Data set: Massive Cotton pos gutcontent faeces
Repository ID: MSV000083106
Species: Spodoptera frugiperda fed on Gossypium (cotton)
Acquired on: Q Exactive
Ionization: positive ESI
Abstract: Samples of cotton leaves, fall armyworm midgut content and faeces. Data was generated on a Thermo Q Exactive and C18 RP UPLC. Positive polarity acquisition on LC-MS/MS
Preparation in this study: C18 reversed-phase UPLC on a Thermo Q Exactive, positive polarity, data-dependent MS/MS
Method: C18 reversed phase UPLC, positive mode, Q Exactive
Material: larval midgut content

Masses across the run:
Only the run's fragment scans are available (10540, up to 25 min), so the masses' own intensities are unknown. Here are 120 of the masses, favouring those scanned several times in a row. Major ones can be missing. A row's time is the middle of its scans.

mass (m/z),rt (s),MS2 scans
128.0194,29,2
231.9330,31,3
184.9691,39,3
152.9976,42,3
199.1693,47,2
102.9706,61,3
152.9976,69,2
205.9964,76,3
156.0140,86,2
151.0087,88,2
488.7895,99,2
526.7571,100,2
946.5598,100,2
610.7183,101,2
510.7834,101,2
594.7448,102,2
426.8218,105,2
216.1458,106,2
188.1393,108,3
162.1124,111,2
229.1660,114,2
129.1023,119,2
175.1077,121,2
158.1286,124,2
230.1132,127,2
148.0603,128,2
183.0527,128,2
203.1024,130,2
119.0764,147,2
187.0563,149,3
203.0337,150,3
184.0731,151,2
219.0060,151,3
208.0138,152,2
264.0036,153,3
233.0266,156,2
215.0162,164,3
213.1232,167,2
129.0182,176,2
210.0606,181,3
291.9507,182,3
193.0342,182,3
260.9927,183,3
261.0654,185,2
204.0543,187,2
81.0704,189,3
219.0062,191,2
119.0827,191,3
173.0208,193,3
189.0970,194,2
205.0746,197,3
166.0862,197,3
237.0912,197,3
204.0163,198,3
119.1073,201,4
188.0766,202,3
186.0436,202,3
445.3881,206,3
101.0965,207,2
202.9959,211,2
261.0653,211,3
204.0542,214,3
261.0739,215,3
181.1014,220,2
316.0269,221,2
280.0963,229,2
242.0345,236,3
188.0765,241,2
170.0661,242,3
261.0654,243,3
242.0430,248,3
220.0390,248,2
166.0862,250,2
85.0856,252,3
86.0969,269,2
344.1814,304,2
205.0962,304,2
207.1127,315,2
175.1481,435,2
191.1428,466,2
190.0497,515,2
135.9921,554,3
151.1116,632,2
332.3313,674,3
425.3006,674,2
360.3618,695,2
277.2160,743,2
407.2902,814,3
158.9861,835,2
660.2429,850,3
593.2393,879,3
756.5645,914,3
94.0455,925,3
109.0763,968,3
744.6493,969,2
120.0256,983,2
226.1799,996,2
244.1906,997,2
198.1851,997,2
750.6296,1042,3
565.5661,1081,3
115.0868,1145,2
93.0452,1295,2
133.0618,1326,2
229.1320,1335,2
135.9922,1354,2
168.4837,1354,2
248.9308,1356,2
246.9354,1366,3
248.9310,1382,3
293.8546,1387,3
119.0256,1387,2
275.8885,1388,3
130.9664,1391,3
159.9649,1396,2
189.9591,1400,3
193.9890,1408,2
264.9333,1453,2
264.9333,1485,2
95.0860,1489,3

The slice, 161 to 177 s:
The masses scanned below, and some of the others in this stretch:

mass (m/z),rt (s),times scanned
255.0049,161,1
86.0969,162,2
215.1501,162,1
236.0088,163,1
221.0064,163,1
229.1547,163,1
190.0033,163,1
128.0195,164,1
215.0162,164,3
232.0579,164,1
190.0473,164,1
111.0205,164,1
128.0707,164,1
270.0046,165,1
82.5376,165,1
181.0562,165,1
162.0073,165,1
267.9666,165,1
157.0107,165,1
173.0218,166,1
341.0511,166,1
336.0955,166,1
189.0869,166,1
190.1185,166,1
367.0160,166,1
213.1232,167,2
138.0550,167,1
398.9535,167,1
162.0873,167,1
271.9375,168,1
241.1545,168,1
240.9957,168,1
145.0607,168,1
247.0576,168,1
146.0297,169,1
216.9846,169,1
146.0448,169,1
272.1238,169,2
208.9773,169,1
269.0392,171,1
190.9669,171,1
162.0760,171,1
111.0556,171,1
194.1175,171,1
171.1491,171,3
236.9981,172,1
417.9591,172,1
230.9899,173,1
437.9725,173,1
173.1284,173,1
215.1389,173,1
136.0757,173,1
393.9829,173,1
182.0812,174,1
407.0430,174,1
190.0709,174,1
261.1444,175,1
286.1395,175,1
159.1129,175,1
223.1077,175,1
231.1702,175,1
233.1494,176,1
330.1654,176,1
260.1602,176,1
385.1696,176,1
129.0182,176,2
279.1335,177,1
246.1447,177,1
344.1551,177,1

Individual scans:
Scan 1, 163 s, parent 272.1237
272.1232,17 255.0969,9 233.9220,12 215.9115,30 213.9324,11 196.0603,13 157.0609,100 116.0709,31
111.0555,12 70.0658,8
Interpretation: Likely formula C11H17N3O5 ([M+H]+, ion C11H18N3O5+). Estimated probability 0.75. Likely class: Carboxylic acids and derivatives.
Fragment ions: 70.0658: C4H8N+; 111.0555: C5H7N2O+; 116.0709: C5H10NO2+; 157.0609: C6H9N2O3+; 196.0603: C9H10NO4+ (loss of C2H8N2O); 272.1232: precursor

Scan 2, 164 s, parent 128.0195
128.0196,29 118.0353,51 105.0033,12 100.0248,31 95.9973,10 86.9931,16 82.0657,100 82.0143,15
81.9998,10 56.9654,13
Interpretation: Probably not a sample metabolite as such: magnesium adduct ion, MgC3H6NO3+. Estimated probability 0.78.

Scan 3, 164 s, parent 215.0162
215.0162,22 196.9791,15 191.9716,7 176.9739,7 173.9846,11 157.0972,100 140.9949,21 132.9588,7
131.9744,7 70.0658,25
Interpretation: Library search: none. No confident formula.

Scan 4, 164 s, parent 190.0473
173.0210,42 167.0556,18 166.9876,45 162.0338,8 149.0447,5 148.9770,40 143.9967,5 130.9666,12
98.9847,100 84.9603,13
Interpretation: [M+NH4]+ of C3H9O6P; a weak lead is Glycerol 3-phosphate, O=P(O)(O)OCC(O)CO or something close to it. Estimated probability 0.55.
Fragment ions: 98.9847: H4O4P+ (loss of C3H9NO2); 173.0210: C3H10O6P+ (loss of NH3)
Possible structures for C3H9O6P [M+NH4]+ (probability): Glycerol 3-phosphate, O=P(O)(O)OCC(O)CO 0.24; Glycerol 2-phosphate, O=P(O)(O)OC(CO)CO 0.24; 1,1-dihydroxypropan-2-yl dihydrogen phosphate, CC(OP(=O)(O)O)C(O)O 0.03; not listed 0.49

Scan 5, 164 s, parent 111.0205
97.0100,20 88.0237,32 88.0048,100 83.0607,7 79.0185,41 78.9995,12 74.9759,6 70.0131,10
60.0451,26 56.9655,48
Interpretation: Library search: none. No confident formula.

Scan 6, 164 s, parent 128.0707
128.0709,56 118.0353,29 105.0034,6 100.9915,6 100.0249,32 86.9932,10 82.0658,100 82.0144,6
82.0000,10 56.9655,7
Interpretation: Likely formula C6H9NO2 ([M+H]+, ion C6H10NO2+). Estimated probability 0.80.
Fragment ions: 82.0658: C5H8N+ (loss of CH2O2); 128.0709: precursor

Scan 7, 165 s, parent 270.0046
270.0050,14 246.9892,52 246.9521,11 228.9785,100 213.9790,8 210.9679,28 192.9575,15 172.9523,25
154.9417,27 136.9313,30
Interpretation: Reads as inorganic or metal-containing ion. Estimated probability 0.80.

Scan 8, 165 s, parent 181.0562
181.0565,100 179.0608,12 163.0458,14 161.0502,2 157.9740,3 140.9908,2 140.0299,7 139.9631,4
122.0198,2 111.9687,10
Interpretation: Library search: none. No confident formula. Precursor loses H2O to 163.0458, HF to 161.0502.

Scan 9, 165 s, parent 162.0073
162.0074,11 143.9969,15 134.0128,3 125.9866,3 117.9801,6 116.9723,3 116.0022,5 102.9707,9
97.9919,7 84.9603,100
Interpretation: Reads as inorganic or metal-containing ion. Estimated probability 0.80.

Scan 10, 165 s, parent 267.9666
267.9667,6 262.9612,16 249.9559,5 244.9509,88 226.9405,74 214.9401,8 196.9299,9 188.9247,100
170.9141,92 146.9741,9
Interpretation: Reads as inorganic or metal-containing ion. Estimated probability 0.80.

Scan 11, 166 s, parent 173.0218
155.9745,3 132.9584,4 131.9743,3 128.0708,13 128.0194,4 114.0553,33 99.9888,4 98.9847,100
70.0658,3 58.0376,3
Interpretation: Likely formula C3H9O6P ([M+H]+, ion C3H10O6P+). Estimated probability 0.87.
Fragment ions: 98.9847: H4O4P+ (loss of C3H6O2)
Possible structures for C3H9O6P [M+H]+ (probability): Glycerol 2-phosphate, O=P(O)(O)OC(CO)CO 0.11; Glycerol 3-phosphate, O=P(O)(O)OCC(O)CO 0.04; not listed 0.85

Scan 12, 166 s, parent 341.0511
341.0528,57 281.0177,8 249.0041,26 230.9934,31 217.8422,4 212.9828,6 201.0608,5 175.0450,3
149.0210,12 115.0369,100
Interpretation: [M+Na]+ of C9H18O10S; probably O=S(=O)(O)CC1OC(OCC(O)CO)C(O)C(O)C1O or a near isomer. Estimated probability 0.70. Likely class: Glycerolipids.
Fragment ions: 115.0369: C3H8NaO3+; 201.0608: C5H13O8+; 249.0041: C6H10NaO7S+ (loss of C3H8O3); 341.0528: precursor

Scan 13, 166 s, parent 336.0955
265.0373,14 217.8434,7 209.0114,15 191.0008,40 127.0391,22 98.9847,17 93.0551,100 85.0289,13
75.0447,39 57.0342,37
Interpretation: Appears at about the same time as scan 12, and the two masses fit one molecule, C9H18O10S, as [M+Na]+ there and [M+NH4]+ here. [M+NH4]+ of C9H18O10S; a weak lead is O=S(=O)(O)CC1OC(OCC(O)CO)C(O)C(O)C1O or something close to it. Estimated probability 0.65. Likely class: Glycerolipids.
Fragment ions: 57.0342: C3H5O+; 75.0447: C3H7O2+; 85.0289: C4H5O2+; 93.0551: C3H9O3+; 127.0391: C6H7O3+; 191.0008: C6H7O5S+; 209.0114: C6H9O6S+

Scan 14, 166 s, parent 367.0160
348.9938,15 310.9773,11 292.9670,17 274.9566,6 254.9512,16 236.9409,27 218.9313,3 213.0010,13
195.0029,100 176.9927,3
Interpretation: Elutes with scan 4, and together they fit one molecule, C3H9O6P, as [M+NH4]+ there and [2M+Na]+ here. So this ion is probably C6H18NaO12P2+.
Fragment ions: 195.0029: C3H9NaO6P+

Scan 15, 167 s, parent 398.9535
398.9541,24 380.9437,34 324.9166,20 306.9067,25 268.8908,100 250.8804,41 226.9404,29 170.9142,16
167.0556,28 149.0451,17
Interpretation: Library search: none. No confident formula. Precursor loses H2O to 380.9437. Low-mass fragments fit 149.0451 C5H9O5+.

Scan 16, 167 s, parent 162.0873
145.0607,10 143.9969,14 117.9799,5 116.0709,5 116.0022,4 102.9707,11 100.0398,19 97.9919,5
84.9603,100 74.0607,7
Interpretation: Best ion formula, uncertain: C5H12N3O3+. Much of the strong signal is not assigned to this ion.

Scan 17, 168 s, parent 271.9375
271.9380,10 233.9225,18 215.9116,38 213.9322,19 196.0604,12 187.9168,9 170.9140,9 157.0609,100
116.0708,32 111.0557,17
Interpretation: Reads as inorganic or metal-containing ion. Estimated probability 0.80.

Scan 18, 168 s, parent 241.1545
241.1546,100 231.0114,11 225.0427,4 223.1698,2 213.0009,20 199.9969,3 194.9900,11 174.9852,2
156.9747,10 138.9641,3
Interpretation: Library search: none. No confident formula.

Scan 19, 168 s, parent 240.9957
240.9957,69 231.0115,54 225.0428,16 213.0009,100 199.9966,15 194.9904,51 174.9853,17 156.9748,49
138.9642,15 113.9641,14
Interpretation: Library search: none. No confident formula. Precursor loses CO to 213.0009, CH2O2 to 194.9904.

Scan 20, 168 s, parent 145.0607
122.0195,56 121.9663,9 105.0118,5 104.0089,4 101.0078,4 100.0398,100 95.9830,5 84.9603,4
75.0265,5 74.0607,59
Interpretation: Likely formula C5H8N2O3 ([M+H]+, ion C5H9N2O3+). Estimated probability 0.76.
Fragment ions: 74.0607: C3H8NO+ (loss of C2HNO2); 100.0398: C4H6NO2+ (loss of CH3NO)

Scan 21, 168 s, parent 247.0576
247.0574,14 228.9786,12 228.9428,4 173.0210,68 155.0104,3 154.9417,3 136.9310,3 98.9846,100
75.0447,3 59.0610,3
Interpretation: Likely glycero-3-phospho-(1'-glycerol), O=P(O)(OCC(O)CO)OCC(O)CO (C6H15O8P, [M+H]+). Estimated probability 0.71.
Fragment ions: 98.9846: H4O4P+; 173.0210: C3H10O6P+ (loss of C3H6O2); 247.0574: precursor
Possible structures for C6H15O8P [M+H]+ (probability): glycero-3-phospho-(1'-glycerol), O=P(O)(OCC(O)CO)OCC(O)CO 0.71; O=P(O)(OCC(O)CO)OC(CO)CO 0.04; not listed 0.25

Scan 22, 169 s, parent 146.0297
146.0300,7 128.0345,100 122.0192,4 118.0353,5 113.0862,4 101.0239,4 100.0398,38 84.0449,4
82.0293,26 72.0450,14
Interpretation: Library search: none. No confident formula.

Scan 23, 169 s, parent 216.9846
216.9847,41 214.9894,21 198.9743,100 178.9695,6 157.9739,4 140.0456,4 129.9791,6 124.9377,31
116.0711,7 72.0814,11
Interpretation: Elutes with scan 4, and together they fit one molecule, C3H9O6P, as [M+NH4]+ there and [M+2Na-H]+ here. Going by this scan only: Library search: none. No confident formula. Precursor loses H2O to 198.9743.

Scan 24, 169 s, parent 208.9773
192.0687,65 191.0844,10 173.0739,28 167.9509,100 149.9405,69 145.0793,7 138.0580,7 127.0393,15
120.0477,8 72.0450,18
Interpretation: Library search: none. No confident formula.

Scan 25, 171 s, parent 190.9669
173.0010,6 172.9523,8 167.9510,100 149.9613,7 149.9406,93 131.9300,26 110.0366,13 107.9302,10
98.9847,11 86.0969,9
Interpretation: Reads as inorganic or metal-containing ion. Estimated probability 0.80.

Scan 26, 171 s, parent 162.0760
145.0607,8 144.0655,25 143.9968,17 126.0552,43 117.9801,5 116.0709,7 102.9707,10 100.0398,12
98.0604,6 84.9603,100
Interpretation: Likely formula C6H11NO4 ([M+H]+, ion C6H12NO4+). Much of the strong signal is not assigned to this ion.

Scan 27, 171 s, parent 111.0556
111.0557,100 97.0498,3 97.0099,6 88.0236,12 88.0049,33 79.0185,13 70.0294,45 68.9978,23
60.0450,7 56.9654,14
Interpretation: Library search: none. No confident formula. Low-mass fragments fit 79.0185 C5H3O+, 70.0294 C3H4NO+.

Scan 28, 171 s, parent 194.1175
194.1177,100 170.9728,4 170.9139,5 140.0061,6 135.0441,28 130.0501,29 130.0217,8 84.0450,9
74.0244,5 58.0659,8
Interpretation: Likely formula C11H15NO2 ([M+H]+, ion C11H16NO2+).

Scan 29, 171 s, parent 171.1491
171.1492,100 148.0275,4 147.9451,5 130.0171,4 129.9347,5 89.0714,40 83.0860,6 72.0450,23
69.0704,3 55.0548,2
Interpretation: [M+H]+ of C9H18N2O; a weak lead is 3-Cyclohexyl-1,1-dimethylurea, CN(C)C(=O)NC1CCCCC1 or something close to it. Estimated probability 0.55.
Fragment ions: 55.0548: C4H7+; 69.0704: C5H9+; 72.0450: C3H6NO+ (loss of C6H13N); 83.0860: C6H11+ (loss of C3H8N2O); 89.0714: C3H9N2O+ (loss of C6H10); 171.1492: precursor
Possible structures for C9H18N2O [M+H]+ (probability): 3-Cyclohexyl-1,1-dimethylurea, CN(C)C(=O)NC1CCCCC1 0.32; not listed 0.68

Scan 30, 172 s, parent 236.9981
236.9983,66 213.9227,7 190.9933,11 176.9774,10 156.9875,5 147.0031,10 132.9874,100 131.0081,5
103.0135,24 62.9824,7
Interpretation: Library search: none. Tentative formulas, best first: C7H10O5PS+, score 0.13; C8H10ClO4S+, score 0.13. Precursor loses CH2O2 to 190.9933.

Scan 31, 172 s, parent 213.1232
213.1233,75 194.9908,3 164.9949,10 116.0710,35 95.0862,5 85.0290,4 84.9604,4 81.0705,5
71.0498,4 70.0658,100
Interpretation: [M+H]+ of C10H16N2O3; a weak lead is Pro-Pro, O=C(O)C1CCCN1C(=O)C1CCCN1 or something close to it. Estimated probability 0.51. Likely class: Carboxylic acids and derivatives.
Fragment ions: 70.0658: C4H8N+; 81.0705: C6H9+; 95.0862: C7H11+; 116.0710: C5H10NO2+ (loss of C5H7NO); 213.1233: precursor
Possible structures for C10H16N2O3 [M+H]+ (probability): Pro-Pro, O=C(O)C1CCCN1C(=O)C1CCCN1 0.31; 2-cyclopropyl-2-(pyrrolidine-2-carbonylamino)acetic acid, O=C(NC(C(=O)O)C1CC1)C1CCCN1 0.03; not listed 0.66

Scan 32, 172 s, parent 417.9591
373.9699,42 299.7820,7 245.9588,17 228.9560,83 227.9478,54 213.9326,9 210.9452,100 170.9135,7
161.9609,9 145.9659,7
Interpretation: Reads as inorganic or metal-containing ion. Estimated probability 0.65.

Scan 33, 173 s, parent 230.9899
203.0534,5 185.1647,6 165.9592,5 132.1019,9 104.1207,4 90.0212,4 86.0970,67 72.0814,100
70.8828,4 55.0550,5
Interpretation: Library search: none. No confident formula.

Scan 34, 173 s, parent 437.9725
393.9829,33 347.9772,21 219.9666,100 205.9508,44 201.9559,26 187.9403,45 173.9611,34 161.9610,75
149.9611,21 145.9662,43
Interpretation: Reads as inorganic or metal-containing ion. Estimated probability 0.80.

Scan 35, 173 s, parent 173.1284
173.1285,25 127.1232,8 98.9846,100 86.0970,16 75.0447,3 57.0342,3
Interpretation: Best ion formula, uncertain: C8H17N2O2+. Possibly formed in the source. Much of the strong signal is not assigned to this ion.

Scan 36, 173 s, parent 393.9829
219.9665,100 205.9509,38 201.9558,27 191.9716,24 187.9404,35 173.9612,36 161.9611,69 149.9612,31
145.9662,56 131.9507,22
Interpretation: Reads as inorganic or metal-containing ion. Estimated probability 0.80.

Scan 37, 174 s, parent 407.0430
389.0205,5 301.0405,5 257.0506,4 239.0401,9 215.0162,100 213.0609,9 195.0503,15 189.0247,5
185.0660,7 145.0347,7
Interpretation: Likely Citric acid, O=C(O)CC(O)(CC(=O)O)C(=O)O (C6H8O7, [2M+Na]+). This ion alone may not settle the call. Estimated probability 0.82.
Fragment ions: 185.0660: C5H13O7+; 195.0503: C6H11O7+; 213.0609: C6H13O8+; 215.0162: C6H8NaO7+; 239.0401: C7H11O9+; 257.0506: C7H13O10+; 301.0405: C8H13O12+

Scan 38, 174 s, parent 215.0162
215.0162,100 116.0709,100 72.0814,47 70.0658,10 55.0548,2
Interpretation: Best ion formula, uncertain: C6H8NaO7+. Much of the strong signal is not assigned to this ion.

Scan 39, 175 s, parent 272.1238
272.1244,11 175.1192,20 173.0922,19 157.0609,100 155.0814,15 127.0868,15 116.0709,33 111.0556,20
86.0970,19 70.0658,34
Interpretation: Likely formula C11H17N3O5 ([M+H]+, ion C11H18N3O5+). Estimated probability 0.96. Likely class: Carboxylic acids and derivatives.
Fragment ions: 70.0658: C4H8N+; 86.0970: C5H12N+; 111.0556: C5H7N2O+; 116.0709: C5H10NO2+; 127.0868: C6H11N2O+; 155.0814: C7H11N2O2+; 157.0609: C6H9N2O3+; 173.0922: C7H13N2O3+ (loss of C4H5NO2); 272.1244: precursor

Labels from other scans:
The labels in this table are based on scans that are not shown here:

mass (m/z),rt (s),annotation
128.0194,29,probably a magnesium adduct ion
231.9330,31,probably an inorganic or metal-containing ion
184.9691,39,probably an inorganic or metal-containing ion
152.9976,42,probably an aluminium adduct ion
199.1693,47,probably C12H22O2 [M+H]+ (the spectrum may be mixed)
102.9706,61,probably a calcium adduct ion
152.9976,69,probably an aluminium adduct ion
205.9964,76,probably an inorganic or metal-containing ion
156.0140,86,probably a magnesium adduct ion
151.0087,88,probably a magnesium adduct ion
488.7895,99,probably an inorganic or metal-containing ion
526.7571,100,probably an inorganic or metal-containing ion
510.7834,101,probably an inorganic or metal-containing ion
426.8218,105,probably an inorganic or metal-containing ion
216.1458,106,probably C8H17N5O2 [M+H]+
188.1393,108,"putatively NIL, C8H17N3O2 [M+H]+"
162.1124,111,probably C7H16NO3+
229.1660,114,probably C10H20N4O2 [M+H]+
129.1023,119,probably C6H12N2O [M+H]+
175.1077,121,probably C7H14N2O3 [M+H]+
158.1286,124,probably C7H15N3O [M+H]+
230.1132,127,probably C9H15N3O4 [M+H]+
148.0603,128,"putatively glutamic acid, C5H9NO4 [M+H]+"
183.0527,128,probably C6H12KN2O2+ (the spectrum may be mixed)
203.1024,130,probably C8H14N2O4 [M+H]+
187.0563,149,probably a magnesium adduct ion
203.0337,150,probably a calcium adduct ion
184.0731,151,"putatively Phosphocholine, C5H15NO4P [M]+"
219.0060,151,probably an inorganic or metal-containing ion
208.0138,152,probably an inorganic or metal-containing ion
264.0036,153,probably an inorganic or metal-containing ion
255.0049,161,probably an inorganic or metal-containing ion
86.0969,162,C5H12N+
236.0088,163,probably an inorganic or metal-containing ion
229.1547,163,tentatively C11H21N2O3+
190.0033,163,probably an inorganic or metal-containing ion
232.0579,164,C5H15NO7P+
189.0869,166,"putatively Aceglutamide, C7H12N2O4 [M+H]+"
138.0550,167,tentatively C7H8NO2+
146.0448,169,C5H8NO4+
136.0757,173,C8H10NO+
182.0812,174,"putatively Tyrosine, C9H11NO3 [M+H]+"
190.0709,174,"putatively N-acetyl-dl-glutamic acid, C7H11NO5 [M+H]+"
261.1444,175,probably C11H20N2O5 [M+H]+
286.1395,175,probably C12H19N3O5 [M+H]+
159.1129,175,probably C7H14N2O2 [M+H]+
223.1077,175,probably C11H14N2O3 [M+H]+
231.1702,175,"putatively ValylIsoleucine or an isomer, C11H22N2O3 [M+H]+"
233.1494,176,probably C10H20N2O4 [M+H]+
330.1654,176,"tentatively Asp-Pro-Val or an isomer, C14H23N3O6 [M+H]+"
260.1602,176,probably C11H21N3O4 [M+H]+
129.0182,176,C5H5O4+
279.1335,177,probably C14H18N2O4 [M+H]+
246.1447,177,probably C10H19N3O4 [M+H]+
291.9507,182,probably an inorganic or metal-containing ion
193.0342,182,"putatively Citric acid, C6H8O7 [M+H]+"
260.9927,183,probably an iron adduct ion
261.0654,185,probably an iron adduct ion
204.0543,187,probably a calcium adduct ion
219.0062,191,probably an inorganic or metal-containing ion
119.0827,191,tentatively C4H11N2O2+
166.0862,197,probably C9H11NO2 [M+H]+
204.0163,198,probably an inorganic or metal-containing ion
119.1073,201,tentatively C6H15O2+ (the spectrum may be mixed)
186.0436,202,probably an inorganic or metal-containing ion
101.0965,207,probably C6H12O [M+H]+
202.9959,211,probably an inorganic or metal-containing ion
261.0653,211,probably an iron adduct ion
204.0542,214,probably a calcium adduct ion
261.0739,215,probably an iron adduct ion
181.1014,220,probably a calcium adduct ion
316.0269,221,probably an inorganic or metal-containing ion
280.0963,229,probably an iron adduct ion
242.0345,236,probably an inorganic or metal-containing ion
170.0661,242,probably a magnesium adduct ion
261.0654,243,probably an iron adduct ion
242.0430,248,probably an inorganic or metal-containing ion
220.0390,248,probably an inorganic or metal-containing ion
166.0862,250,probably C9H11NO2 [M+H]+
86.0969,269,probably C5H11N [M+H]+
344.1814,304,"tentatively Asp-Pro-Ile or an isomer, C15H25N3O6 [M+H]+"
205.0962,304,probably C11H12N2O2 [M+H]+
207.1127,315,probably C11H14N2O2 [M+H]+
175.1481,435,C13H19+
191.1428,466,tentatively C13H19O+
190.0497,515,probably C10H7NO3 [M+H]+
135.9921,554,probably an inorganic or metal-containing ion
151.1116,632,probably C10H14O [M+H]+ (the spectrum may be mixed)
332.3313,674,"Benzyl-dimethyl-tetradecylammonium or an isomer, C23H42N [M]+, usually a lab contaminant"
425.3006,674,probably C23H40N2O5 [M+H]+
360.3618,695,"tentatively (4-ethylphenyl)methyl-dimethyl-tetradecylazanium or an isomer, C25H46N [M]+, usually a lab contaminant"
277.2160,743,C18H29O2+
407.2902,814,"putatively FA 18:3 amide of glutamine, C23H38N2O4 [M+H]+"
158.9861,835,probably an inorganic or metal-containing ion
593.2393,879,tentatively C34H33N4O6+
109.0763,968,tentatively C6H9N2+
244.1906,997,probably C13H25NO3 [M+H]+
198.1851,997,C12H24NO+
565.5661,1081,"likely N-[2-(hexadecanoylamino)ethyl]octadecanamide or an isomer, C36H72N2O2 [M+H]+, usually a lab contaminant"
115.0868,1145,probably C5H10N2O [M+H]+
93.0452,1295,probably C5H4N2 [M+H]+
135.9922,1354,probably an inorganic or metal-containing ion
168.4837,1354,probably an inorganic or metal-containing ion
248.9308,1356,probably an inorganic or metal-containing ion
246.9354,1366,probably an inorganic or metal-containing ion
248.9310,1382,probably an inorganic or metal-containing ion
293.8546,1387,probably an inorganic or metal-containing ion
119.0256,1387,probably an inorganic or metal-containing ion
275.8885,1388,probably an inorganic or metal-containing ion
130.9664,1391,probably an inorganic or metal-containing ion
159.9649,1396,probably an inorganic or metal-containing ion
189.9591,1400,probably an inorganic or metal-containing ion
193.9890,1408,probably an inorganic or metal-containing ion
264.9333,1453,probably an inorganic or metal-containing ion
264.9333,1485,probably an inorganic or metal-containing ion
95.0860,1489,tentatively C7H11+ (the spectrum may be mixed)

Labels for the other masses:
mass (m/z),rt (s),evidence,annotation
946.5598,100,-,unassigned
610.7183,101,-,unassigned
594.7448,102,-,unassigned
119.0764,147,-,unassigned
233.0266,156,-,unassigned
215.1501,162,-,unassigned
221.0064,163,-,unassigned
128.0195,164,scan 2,probably a magnesium adduct ion
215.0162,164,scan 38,tentatively C6H8NaO7+ (the spectrum may be mixed)
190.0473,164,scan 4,"tentatively Glycerol 3-phosphate or an isomer, C3H9O6P [M+NH4]+"
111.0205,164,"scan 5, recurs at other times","unassigned (perhaps background, or a peak's tail)"
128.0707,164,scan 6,probably C6H9NO2 [M+H]+
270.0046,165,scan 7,probably an inorganic or metal-containing ion
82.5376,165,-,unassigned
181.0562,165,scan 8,unassigned
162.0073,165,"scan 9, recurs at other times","probably an inorganic or metal-containing ion (perhaps background, or a peak's tail)"
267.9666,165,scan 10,probably an inorganic or metal-containing ion
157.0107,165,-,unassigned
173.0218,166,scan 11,probably C3H9O6P [M+H]+
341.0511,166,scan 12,"likely O=S(=O)(O)CC1OC(OCC(O)CO)C(O)C(O)C1O or an isomer, C9H18O10S [M+Na]+"
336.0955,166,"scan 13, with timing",probably [M+NH4]+ of the molecule that gives 341.0511 (likely O=S(=O)(O)CC1OC(OCC(O)CO)C(O)C(O)C1O or an isomer)
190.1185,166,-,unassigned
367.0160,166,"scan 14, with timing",probably [2M+Na]+ of the molecule that gives 190.0473 (tentatively Glycerol 3-phosphate or an isomer)
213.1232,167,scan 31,"tentatively Pro-Pro or an isomer, C10H16N2O3 [M+H]+"
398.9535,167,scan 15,unassigned
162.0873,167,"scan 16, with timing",probably [M+NH4]+ of the molecule that gives 145.0607 (C5H8N2O3)
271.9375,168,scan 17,probably an inorganic or metal-containing ion
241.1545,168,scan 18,unassigned
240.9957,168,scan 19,unassigned
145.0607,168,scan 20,probably C5H8N2O3 [M+H]+
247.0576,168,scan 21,"likely glycero-3-phospho-(1'-glycerol), C6H15O8P [M+H]+"
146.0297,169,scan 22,unassigned
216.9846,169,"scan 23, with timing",probably [M+2Na-H]+ of the molecule that gives 190.0473 (tentatively Glycerol 3-phosphate or an isomer)
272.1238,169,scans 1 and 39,probably C11H17N3O5 [M+H]+
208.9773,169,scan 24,unassigned
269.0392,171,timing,probably [M+Na]+ of the molecule that gives 247.0576 (likely glycero-3-phospho-(1'-glycerol))
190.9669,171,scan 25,probably an inorganic or metal-containing ion
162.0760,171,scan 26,probably C6H11NO4 [M+H]+ (the spectrum may be mixed)
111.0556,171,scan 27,unassigned
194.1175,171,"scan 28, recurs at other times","probably C11H15NO2 [M+H]+ (perhaps background, or a peak's tail)"
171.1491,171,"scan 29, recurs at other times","tentatively 3-Cyclohexyl-1,1-dimethylurea or an isomer, C9H18N2O [M+H]+ (perhaps background, or a peak's tail)"
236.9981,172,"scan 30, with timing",probably [M+2Na-H]+ of the molecule that gives 407.0430 (likely Citric acid)
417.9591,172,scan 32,probably an inorganic or metal-containing ion
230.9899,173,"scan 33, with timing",probably [M+K]+ of the molecule that gives 407.0430 (likely Citric acid)
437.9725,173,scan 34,probably an inorganic or metal-containing ion
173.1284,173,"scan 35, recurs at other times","tentatively C8H17N2O2+ (the spectrum may be mixed) (perhaps background, or a peak's tail)"
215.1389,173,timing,probably [M+H-H2O]+ of the molecule that gives 233.1494 (C10H20N2O4)
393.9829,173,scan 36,probably an inorganic or metal-containing ion
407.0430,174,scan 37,"likely Citric acid, C6H8O7 [2M+Na]+"
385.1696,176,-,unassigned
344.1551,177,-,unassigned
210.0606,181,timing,probably [M+NH4]+ of the molecule that gives 193.0342 (putatively Citric acid)
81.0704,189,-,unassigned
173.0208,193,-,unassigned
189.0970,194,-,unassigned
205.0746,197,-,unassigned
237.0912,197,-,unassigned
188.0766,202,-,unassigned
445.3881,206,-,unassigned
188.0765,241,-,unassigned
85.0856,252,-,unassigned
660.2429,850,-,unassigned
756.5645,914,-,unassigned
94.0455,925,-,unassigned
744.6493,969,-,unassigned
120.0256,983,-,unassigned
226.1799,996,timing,probably [M+H-H2O]+ of the molecule that gives 244.1906 (C13H25NO3)
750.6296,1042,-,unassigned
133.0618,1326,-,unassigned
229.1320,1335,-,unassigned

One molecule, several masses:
- At 164 s, 3 masses probably come from one molecule, tentatively Glycerol 3-phosphate or an isomer (C3H9O6P): 190.0473 [M+NH4]+, 216.9846 [M+2Na-H]+ and 367.0160 [2M+Na]+.
- At 166 s, 2 masses probably come from one molecule, likely O=S(=O)(O)CC1OC(OCC(O)CO)C(O)C(O)C1O or an isomer (C9H18O10S): 341.0511 [M+Na]+ and 336.0955 [M+NH4]+.
- At 168 s, 2 masses probably come from one molecule, C5H8N2O3: 145.0607 [M+H]+ and 162.0873 [M+NH4]+.
- At 168 s, 2 masses probably come from one molecule, likely glycero-3-phospho-(1'-glycerol) (C6H15O8P): 247.0576 [M+H]+ and 269.0392 [M+Na]+.
- At 174 s, 3 masses probably come from one molecule, likely Citric acid (C6H8O7): 407.0430 [2M+Na]+, 230.9899 [M+K]+ and 236.9981 [M+2Na-H]+.
- At 176 s, 2 masses probably come from one molecule, C10H20N2O4: 233.1494 [M+H]+ and 215.1389 [M+H-H2O]+.
- At 182 s, 2 masses probably come from one molecule, putatively Citric acid (C6H8O7): 193.0342 [M+H]+ and 210.0606 [M+NH4]+.
- At 997 s, 2 masses probably come from one molecule, C13H25NO3: 244.1906 [M+H]+ and 226.1799 [M+H-H2O]+.